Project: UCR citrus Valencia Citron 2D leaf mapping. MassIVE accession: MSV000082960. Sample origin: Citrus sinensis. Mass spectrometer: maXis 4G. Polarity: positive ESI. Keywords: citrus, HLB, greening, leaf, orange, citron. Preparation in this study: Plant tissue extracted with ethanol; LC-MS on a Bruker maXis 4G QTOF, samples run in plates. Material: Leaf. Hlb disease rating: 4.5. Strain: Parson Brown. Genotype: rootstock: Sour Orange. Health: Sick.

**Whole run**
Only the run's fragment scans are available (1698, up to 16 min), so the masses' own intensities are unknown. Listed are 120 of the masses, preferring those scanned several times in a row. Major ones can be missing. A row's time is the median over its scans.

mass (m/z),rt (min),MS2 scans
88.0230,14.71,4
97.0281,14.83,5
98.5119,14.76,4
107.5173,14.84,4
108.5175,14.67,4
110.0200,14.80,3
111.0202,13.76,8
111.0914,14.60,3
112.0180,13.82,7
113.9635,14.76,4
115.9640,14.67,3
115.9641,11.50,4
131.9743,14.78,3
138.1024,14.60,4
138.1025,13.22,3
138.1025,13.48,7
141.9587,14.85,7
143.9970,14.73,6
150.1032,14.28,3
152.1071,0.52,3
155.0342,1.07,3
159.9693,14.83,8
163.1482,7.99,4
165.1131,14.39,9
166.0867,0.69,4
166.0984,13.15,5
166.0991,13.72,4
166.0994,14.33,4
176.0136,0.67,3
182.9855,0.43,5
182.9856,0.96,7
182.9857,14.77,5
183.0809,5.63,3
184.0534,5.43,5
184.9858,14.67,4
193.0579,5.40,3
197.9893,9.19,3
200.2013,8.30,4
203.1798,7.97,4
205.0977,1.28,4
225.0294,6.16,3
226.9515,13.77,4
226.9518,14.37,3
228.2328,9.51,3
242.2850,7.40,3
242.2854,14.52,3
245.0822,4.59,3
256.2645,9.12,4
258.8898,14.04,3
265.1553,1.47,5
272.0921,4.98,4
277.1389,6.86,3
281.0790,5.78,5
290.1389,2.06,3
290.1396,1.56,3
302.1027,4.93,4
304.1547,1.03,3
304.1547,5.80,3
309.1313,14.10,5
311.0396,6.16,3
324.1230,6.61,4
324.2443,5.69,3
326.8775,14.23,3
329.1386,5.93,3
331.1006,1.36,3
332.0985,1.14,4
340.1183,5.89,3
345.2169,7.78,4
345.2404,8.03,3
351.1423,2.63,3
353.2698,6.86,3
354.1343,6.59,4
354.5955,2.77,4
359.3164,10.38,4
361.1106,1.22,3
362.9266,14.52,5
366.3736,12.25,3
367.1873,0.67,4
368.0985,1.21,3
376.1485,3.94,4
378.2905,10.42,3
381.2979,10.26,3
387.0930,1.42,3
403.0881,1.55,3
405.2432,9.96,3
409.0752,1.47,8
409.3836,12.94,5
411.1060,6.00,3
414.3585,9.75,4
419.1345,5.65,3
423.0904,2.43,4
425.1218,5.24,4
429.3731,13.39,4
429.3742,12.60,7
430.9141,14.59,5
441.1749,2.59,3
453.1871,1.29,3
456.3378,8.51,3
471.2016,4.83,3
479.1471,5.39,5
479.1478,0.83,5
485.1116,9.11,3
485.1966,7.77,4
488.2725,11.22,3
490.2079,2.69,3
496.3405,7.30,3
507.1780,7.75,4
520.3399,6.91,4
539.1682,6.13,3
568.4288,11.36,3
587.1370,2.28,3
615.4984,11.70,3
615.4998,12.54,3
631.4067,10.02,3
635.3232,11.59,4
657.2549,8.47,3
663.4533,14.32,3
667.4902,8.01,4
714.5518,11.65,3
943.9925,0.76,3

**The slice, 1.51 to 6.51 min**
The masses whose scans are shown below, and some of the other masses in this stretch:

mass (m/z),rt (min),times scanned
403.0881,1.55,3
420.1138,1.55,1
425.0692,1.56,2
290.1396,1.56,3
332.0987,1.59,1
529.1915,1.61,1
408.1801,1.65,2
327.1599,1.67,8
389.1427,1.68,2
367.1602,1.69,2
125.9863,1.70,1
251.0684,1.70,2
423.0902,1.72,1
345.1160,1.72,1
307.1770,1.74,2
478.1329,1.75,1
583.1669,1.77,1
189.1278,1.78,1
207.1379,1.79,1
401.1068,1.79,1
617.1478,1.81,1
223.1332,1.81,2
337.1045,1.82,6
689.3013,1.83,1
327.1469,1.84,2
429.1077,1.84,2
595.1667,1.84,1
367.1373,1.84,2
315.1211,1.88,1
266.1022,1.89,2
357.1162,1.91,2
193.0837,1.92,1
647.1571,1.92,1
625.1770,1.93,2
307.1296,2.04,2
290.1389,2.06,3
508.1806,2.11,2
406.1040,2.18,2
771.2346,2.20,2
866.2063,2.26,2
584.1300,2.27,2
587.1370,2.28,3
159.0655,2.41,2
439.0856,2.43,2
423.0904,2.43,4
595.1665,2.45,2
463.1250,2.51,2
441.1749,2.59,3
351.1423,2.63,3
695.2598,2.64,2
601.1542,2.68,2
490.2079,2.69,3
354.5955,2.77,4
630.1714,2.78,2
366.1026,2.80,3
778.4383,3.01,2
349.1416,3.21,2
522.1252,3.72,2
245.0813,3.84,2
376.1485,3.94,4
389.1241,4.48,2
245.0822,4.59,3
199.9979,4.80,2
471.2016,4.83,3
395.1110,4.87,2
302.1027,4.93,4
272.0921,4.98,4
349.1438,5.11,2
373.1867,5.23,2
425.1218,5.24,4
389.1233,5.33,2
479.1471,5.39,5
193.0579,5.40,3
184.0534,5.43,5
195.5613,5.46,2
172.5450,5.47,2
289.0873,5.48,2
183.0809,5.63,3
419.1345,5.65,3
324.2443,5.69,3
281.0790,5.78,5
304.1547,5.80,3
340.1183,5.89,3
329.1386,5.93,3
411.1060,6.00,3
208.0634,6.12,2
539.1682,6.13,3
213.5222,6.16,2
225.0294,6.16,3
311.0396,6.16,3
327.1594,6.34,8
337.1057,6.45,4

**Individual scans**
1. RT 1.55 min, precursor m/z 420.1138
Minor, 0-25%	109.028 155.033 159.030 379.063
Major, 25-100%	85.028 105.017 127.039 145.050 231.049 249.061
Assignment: C16H22NO12+; most likely C16H18O12 as [M+NH4]+. No structure assigned. Estimated probability 0.76.
Possible structures for C16H18O12 [M+NH4]+ (probability):
O=C(O)CC(=O)OCC1OC(Oc2ccc(C(=O)O)cc2O)C(O)C(O)C1O (in silico): 0.06
O=C(O)CC(=O)OCC1OC(Oc2ccc(O)cc2C(=O)O)C(O)C(O)C1O (in silico): 0.05
none of these: 0.89
Peak formulas, by exact mass:
249.061: C9H13O8+
231.049: C9H11O7+
159.030: C6H7O5+
155.033: C7H7O4+
145.050: C6H9O4+
127.039: C6H7O3+
109.028: C6H5O2+
105.017: C3H5O4+
85.028: C4H5O2+

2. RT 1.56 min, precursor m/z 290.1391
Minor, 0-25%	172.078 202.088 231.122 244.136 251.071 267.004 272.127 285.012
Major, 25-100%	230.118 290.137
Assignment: C16H20NO4+; most likely C16H19NO4 as [M+H]+. No structure assigned. A better scan would help confirm this. Estimated probability 0.73.
Peak formulas, by exact mass:
290.137: precursor
272.127: C16H18NO3+ loss of H2O
230.118: C14H16NO2+ loss of C2H4O2
202.088: C12H12NO2+ loss of C4H8O2

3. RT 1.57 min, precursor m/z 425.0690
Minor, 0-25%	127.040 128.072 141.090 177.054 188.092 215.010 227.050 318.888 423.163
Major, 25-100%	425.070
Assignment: Elutes with scan 1, and together they fit one molecule, C16H18O12, as [M+NH4]+ there and [M+Na]+ here. The ion is then C16H18NaO12+.

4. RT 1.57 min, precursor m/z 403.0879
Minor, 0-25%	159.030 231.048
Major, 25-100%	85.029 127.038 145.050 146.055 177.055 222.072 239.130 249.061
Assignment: Comes out with scan 1, and together they fit one molecule, C16H18O12, as [M+NH4]+ there and [M+H]+ here. So this ion is probably C16H19O12+.
Peak formulas, by exact mass:
249.061: C9H13O8+
231.048: C9H11O7+
177.055: C10H9O3+
159.030: C6H7O5+
145.050: C6H9O4+
127.038: C6H7O3+
85.029: C4H5O2+

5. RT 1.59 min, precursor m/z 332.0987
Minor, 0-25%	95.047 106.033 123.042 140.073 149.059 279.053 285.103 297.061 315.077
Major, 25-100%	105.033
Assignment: C13H18NO9+; most likely C13H14O9 as [M+NH4]+. No structure assigned. A better scan would help confirm this. Estimated probability 0.91.
Possible structures for C13H14O9 [M+NH4]+ (probability):
2-benzoyloxy-3,4,5-trihydroxyhexanedioic acid, O=C(OC(C(=O)O)C(O)C(O)C(O)C(=O)O)c1ccccc1: 0.45
O=C(OC(C(O)C(=O)O)C(O)C(O)C(=O)O)c1ccccc1 (in silico): 0.04
none of these: 0.51
Peak formulas, by exact mass:
297.061: C13H13O8+ loss of H2O + NH3
149.059: C9H9O2+
105.033: C7H5O+

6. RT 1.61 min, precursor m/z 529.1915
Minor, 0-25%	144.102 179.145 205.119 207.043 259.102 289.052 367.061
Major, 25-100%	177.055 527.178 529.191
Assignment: Tentative composition C22H34NaO13+. This ion alone may not settle the call. Estimated probability 0.63.
Peak formulas, by exact mass:
529.191: precursor
367.061: C14H16NaO10+
259.102: C8H19O9+
205.119: C11H18NaO2+
177.055: C10H9O3+

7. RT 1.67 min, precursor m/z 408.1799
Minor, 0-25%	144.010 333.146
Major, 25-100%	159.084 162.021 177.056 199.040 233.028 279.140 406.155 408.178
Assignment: [M+H]+ of C16H29N3O7S; a weak lead is CCCC(CCO)SCC(NC(=O)CCC(N)C(=O)O)C(=O)NCC(=O)O or something close to it. Estimated probability 0.50. Likely class: Carboxylic acids and derivatives. A better scan would help confirm this.
Possible structures for C16H29N3O7S [M+H]+ (probability):
CCCC(CCO)SCC(NC(=O)CCC(N)C(=O)O)C(=O)NCC(=O)O: 0.20
none of these: 0.80
Peak formulas, by exact mass:
408.178: precursor
333.146: C14H25N2O5S+ loss of C2H5NO2
162.021: C5H8NO3S+
159.084: C8H15OS+
144.010: C5H6NO2S+

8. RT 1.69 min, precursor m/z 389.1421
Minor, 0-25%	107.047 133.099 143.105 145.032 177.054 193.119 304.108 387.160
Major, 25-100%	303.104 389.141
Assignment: C15H26NaO10+; most likely C15H26O10 as [M+Na]+. No structure assigned. A better scan would help confirm this. Estimated probability 0.76.
Peak formulas, by exact mass:
389.141: precursor
303.104: C11H20NaO8+ loss of C4H6O2
193.119: C10H18NaO2+
177.054: C10H9O3+
107.047: C5H8NaO+

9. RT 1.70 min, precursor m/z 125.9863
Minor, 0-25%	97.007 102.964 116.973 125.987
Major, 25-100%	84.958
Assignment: Likely calcium adduct ion: CaC3H4NO2+. A better scan would help confirm this. Estimated probability 0.86.

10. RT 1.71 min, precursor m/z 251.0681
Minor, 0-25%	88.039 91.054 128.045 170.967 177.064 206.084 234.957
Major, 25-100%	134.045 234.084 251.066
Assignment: Composition C14H12NaO3+; not identified further. This ion alone may not settle the call. Some main peaks are unassigned, so the spectrum may be mixed.

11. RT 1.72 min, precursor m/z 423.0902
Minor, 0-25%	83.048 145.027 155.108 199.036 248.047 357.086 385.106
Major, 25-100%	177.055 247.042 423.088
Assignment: C17H20NaO11+; most likely C17H20O11 as [M+Na]+. No structure assigned. Estimated probability 0.71.
Possible structures for C17H20O11 [M+Na]+ (probability):
COc1cc(C=CC(=O)OC(C(=O)O)C(O)C(OC)C(O)C(=O)O)ccc1O: 0.32
none of these: 0.68
Peak formulas, by exact mass:
423.088: precursor
199.036: C10H8NaO3+
177.055: C10H9O3+
83.048: C5H7O+

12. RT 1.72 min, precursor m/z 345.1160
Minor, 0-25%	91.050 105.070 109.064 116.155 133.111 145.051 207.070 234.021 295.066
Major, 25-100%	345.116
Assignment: Fragments with one fitting formula: 105.070 C8H9+.

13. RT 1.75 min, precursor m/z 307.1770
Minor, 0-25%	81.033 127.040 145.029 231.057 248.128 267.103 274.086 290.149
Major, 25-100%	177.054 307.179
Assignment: Tentatively Feruloyl agmatine, COc1cc(C=CC(=O)NCCCCNC(=N)N)ccc1O (C15H22N4O3, [M+H]+). Estimated probability 0.52. Likely class: Cinnamic acids and derivatives.
Possible structures for C15H22N4O3 [M+H]+ (probability):
Feruloyl agmatine, COc1cc(C=CC(=O)NCCCCNC(=N)N)ccc1O: 0.52
COc1cc(C=CC(=O)NC(N)=NCCCCN)ccc1O: 0.06
none of these: 0.42
Peak formulas, by exact mass:
307.179: precursor
290.149: C15H20N3O3+ loss of NH3
248.128: C14H18NO3+ loss of CH5N3
177.054: C10H9O3+
145.029: C9H5O2+
127.040: C6H7O3+
81.033: C5H5O+

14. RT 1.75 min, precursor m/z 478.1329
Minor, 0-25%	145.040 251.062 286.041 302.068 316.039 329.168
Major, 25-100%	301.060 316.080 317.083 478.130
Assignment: Losses from the precursor: C6H10O5 to 316.080.

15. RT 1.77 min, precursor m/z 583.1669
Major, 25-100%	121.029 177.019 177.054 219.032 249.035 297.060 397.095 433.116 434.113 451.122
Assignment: Tentative composition C26H31O15+. Estimated probability 0.86.
Peak formulas, by exact mass:
451.122: C21H23O11+
397.095: C14H21O13+
297.060: C13H13O8+
177.054: C10H9O3+
177.019: C9H5O4+
121.029: C7H5O2+

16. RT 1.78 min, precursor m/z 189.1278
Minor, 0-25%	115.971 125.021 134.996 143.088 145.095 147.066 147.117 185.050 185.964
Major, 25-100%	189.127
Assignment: Composition C13H17O+; not identified further. A better scan would help confirm this.

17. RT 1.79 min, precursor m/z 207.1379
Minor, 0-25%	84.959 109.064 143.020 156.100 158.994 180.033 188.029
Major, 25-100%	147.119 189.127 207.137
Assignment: Composition C13H19O2+; not identified further.

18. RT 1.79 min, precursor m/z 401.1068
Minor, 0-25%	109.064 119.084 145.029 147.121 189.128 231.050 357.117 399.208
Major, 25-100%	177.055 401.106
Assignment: Comes out with scan 11, and together they fit one molecule, C17H20O11, as [M+Na]+ there and [M+H]+ here. The ion is then C17H21O11+.
Peak formulas, by exact mass:
401.106: precursor
357.117: C16H21O9+ loss of CO2
231.050: C9H11O7+
189.128: C13H17O+
177.055: C10H9O3+
145.029: C9H5O2+
119.084: C9H11+
109.064: C7H9O+

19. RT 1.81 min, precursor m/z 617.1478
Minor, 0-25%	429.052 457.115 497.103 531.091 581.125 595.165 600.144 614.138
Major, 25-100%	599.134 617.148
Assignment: [M+Na]+ of C27H30O15; a weak lead is Vicenin 2, O=c1cc(-c2ccc(O)cc2)oc2c(C3OC(CO)C(O)C(O)C3O)c(O)c(C3OC(CO)C(O)C(O)C3O)c(O)c12 or something close to it. Estimated probability 0.55.
Possible structures for C27H30O15 [M+Na]+ (probability):
Vicenin 2, O=c1cc(-c2ccc(O)cc2)oc2c(C3OC(CO)C(O)C(O)C3O)c(O)c(C3OC(CO)C(O)C(O)C3O)c(O)c12: 0.34
O=c1c(-c2ccc(O)cc2)coc2c(C3OC(CO)C(O)C(O)C3O)c(O)c(C3OC(CO)C(O)C(O)C3O)c(O)c12: 0.07
none of these: 0.59
Peak formulas, by exact mass:
617.148: precursor
599.134: C27H28NaO14+ loss of H2O

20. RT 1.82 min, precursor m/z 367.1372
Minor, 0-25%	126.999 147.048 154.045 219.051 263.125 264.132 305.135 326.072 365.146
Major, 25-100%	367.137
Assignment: Tentative composition C16H24NaO8+. A better scan would help confirm this. Estimated probability 0.82.
Peak formulas, by exact mass:
367.137: precursor
305.135: C15H22NaO5+ loss of CH2O3
219.051: C8H11O7+
126.999: C3H4NaO4+

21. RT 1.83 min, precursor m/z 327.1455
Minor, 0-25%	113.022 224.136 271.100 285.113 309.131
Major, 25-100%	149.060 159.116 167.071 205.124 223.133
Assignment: Tentative composition C16H23O7+. Estimated probability 0.74.
Peak formulas, by exact mass:
309.131: C16H21O6+ loss of H2O
223.133: C13H19O3+
205.124: C13H17O2+
167.071: C9H11O3+
159.116: C12H15+
149.060: C9H9O2+
113.022: C5H5O3+

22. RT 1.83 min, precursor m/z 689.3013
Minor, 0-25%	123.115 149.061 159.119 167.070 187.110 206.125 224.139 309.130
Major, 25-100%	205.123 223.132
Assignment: Tentative composition C32H49O16+. Estimated probability 0.62.
Peak formulas, by exact mass:
309.130: C16H21O6+
223.132: C13H19O3+
205.123: C13H17O2+
187.110: C13H15O+
167.070: C9H11O3+
123.115: C9H15+

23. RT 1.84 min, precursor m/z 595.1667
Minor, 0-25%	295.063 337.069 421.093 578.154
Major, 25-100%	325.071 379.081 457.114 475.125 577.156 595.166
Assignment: Appears at about the same time as scan 19, and together they fit one molecule, C27H30O15, as [M+Na]+ there and [M+H]+ here. [M+H]+, C27H30O15, O=c1cc(-c2ccc(O)cc2)oc2c(C3OC(CO)C(O)C(O)C3O)c(O)c(C3OC(CO)C(O)C(O)C3O)c(O)c12, Vicenin 2 [level 2]. Class: Phenylpropanoids and polyketides > Flavonoids.
Peak formulas, by exact mass:
595.166: precursor
577.156: C27H29O14+ loss of H2O
475.125: C23H23O11+
457.114: C23H21O10+
337.069: C19H13O6+
325.071: C18H13O6+

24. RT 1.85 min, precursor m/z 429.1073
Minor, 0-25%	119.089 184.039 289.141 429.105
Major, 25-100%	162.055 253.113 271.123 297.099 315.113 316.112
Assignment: Candidate ion formulas, none certain: C16H21N4O8S+ 0.08.

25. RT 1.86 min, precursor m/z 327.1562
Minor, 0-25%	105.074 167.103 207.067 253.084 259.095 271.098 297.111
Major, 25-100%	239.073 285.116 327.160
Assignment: Tentative composition C20H23O4+. A better scan would help confirm this.

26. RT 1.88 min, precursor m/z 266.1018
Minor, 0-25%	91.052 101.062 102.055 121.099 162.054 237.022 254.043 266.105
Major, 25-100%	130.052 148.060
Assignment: C13H16NO5+; most likely C13H15NO5 as [M+H]+. No structure assigned. Some main peaks are unassigned, so the spectrum may be mixed.

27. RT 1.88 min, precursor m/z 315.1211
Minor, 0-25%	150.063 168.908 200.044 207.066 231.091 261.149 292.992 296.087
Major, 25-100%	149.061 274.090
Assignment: Tentative composition C18H19O5+. A better scan would help confirm this. Some main peaks are unassigned, so the spectrum may be mixed.

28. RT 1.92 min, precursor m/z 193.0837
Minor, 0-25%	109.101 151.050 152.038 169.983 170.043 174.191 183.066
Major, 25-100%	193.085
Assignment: Composition C9H14NaO3+; not identified further. This ion alone may not settle the call.

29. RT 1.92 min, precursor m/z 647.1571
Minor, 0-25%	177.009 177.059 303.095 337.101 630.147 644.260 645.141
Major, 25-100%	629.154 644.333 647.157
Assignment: Tentative composition C28H32NaO16+.

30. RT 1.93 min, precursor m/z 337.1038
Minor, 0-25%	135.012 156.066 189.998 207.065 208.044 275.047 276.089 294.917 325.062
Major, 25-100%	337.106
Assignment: Tentative composition C18H18NaO5+. A better scan would help confirm this.

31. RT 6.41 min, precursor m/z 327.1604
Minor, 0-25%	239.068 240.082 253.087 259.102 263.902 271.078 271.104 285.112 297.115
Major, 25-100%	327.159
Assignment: Tentative composition C20H23O4+.

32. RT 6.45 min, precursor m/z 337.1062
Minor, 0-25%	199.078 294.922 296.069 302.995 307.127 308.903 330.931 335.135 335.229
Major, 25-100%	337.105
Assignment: Tentative composition C18H18NaO5+. This ion alone may not settle the call.

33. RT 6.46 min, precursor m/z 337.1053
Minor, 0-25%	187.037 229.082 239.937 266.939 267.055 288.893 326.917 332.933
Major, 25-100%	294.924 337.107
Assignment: Tentative composition C18H18NaO5+. This ion alone may not settle the call.

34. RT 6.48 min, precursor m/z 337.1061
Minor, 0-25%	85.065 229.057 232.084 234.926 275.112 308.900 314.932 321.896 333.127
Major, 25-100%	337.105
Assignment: Tentative composition C18H18NaO5+. This ion alone may not settle the call.

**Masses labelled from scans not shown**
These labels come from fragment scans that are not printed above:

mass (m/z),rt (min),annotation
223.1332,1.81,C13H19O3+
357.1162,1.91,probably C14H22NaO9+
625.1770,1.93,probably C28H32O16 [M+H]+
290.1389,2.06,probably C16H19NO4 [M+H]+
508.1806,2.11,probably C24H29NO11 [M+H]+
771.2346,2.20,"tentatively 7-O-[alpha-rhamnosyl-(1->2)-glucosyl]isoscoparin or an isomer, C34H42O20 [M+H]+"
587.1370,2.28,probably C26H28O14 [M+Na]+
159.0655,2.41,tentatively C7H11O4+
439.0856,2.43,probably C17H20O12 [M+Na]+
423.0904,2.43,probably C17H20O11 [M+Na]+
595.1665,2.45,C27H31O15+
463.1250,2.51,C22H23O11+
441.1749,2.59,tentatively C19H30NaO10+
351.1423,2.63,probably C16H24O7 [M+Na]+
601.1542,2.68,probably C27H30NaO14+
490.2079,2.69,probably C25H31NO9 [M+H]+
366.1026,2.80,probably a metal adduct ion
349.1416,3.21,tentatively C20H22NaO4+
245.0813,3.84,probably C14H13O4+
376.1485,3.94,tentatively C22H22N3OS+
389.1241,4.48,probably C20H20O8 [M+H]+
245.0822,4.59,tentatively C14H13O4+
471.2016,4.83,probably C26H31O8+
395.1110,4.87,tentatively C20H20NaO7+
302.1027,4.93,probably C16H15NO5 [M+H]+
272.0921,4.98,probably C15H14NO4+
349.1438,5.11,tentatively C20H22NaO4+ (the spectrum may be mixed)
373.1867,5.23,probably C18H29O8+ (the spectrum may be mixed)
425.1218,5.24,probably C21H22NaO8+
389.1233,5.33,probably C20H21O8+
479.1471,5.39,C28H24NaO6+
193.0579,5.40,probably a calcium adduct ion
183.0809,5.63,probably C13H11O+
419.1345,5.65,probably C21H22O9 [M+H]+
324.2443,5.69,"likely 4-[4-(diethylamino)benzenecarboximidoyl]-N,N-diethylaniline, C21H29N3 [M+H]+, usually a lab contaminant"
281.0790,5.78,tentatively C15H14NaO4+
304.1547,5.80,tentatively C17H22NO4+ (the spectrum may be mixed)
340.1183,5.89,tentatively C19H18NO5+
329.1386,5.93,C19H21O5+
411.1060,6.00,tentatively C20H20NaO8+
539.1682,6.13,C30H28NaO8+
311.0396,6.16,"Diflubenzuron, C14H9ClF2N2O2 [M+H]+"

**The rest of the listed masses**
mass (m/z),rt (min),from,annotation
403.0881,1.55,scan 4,probably C16H18O12 [M+H]+
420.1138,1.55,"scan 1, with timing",probably [M+NH4]+ of the molecule that gives 403.0881 (C16H18O12)
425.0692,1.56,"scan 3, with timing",probably [M+Na]+ of the molecule that gives 403.0881 (C16H18O12)
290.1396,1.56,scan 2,probably C16H19NO4 [M+H]+
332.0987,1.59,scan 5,probably C13H14O9 [M+NH4]+
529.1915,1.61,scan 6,tentatively C22H34NaO13+
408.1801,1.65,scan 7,"tentatively CCCC(CCO)SCC(NC(=O)CCC(N)C(=O)O)C(=O)NCC(=O)O or an isomer, C16H29N3O7S [M+H]+"
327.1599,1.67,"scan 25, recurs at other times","tentatively C20H23O4+ (perhaps background, or a peak's tail)"
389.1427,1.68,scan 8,probably C15H26O10 [M+Na]+
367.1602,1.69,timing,probably [M+H]+ of the molecule that gives 389.1427 (C15H26O10)
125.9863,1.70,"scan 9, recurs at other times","probably a calcium adduct ion (perhaps background, or a peak's tail)"
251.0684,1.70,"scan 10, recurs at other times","probably C14H12NaO3+ (the spectrum may be mixed) (perhaps background, or a peak's tail)"
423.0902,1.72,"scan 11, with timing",probably [M+Na]+ of the molecule that gives 401.1068 (C17H20O11)
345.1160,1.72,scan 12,not assigned
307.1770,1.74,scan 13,"tentatively Feruloyl agmatine, C15H22N4O3 [M+H]+"
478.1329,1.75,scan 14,not assigned
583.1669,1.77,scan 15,tentatively C26H31O15+
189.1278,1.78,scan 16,probably C13H17O+
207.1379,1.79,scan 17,probably C13H19O2+
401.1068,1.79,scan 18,probably C17H20O11 [M+H]+
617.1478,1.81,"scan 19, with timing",probably [M+Na]+ of the molecule that gives 595.1667 (putatively Vicenin 2)
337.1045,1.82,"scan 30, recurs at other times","tentatively C18H18NaO5+ (perhaps background, or a peak's tail)"
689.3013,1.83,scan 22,tentatively C32H49O16+
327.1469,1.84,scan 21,tentatively C16H23O7+
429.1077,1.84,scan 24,not assigned
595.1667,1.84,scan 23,"putatively Vicenin 2, C27H30O15 [M+H]+"
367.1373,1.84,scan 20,tentatively C16H24NaO8+
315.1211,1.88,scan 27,tentatively C18H19O5+ (the spectrum may be mixed)
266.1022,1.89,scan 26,probably C13H15NO5 [M+H]+ (the spectrum may be mixed)
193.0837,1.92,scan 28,probably C9H14NaO3+
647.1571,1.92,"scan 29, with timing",probably [M+Na]+ of the molecule that gives 625.1770 (C28H32O16)
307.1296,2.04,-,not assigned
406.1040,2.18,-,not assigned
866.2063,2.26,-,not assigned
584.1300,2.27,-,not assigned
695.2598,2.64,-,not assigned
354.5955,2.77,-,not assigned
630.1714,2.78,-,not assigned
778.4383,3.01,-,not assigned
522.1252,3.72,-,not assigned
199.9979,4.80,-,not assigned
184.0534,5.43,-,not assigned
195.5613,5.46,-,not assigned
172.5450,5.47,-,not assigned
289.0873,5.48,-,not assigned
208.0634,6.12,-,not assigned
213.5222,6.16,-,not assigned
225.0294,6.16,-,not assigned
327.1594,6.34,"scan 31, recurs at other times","tentatively C20H23O4+ (perhaps background, or a peak's tail)"
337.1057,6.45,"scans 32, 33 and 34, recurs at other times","tentatively C18H18NaO5+ (perhaps background, or a peak's tail)"

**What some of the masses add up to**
- At 1.55 min, 3 masses probably come from one molecule, C16H18O12: 403.0881 [M+H]+, 425.0692 [M+Na]+ and 420.1138 [M+NH4]+.
- At 1.68 min, 2 masses probably come from one molecule, C15H26O10: 389.1427 [M+Na]+ and 367.1602 [M+H]+.
- At 1.79 min, 2 masses probably come from one molecule, C17H20O11: 401.1068 [M+H]+ and 423.0902 [M+Na]+.
- At 1.84 min, 2 masses probably come from one molecule, putatively Vicenin 2 (C27H30O15): 595.1667 [M+H]+ and 617.1478 [M+Na]+.
- At 1.93 min, 2 masses probably come from one molecule, C28H32O16: 625.1770 [M+H]+ and 647.1571 [M+Na]+.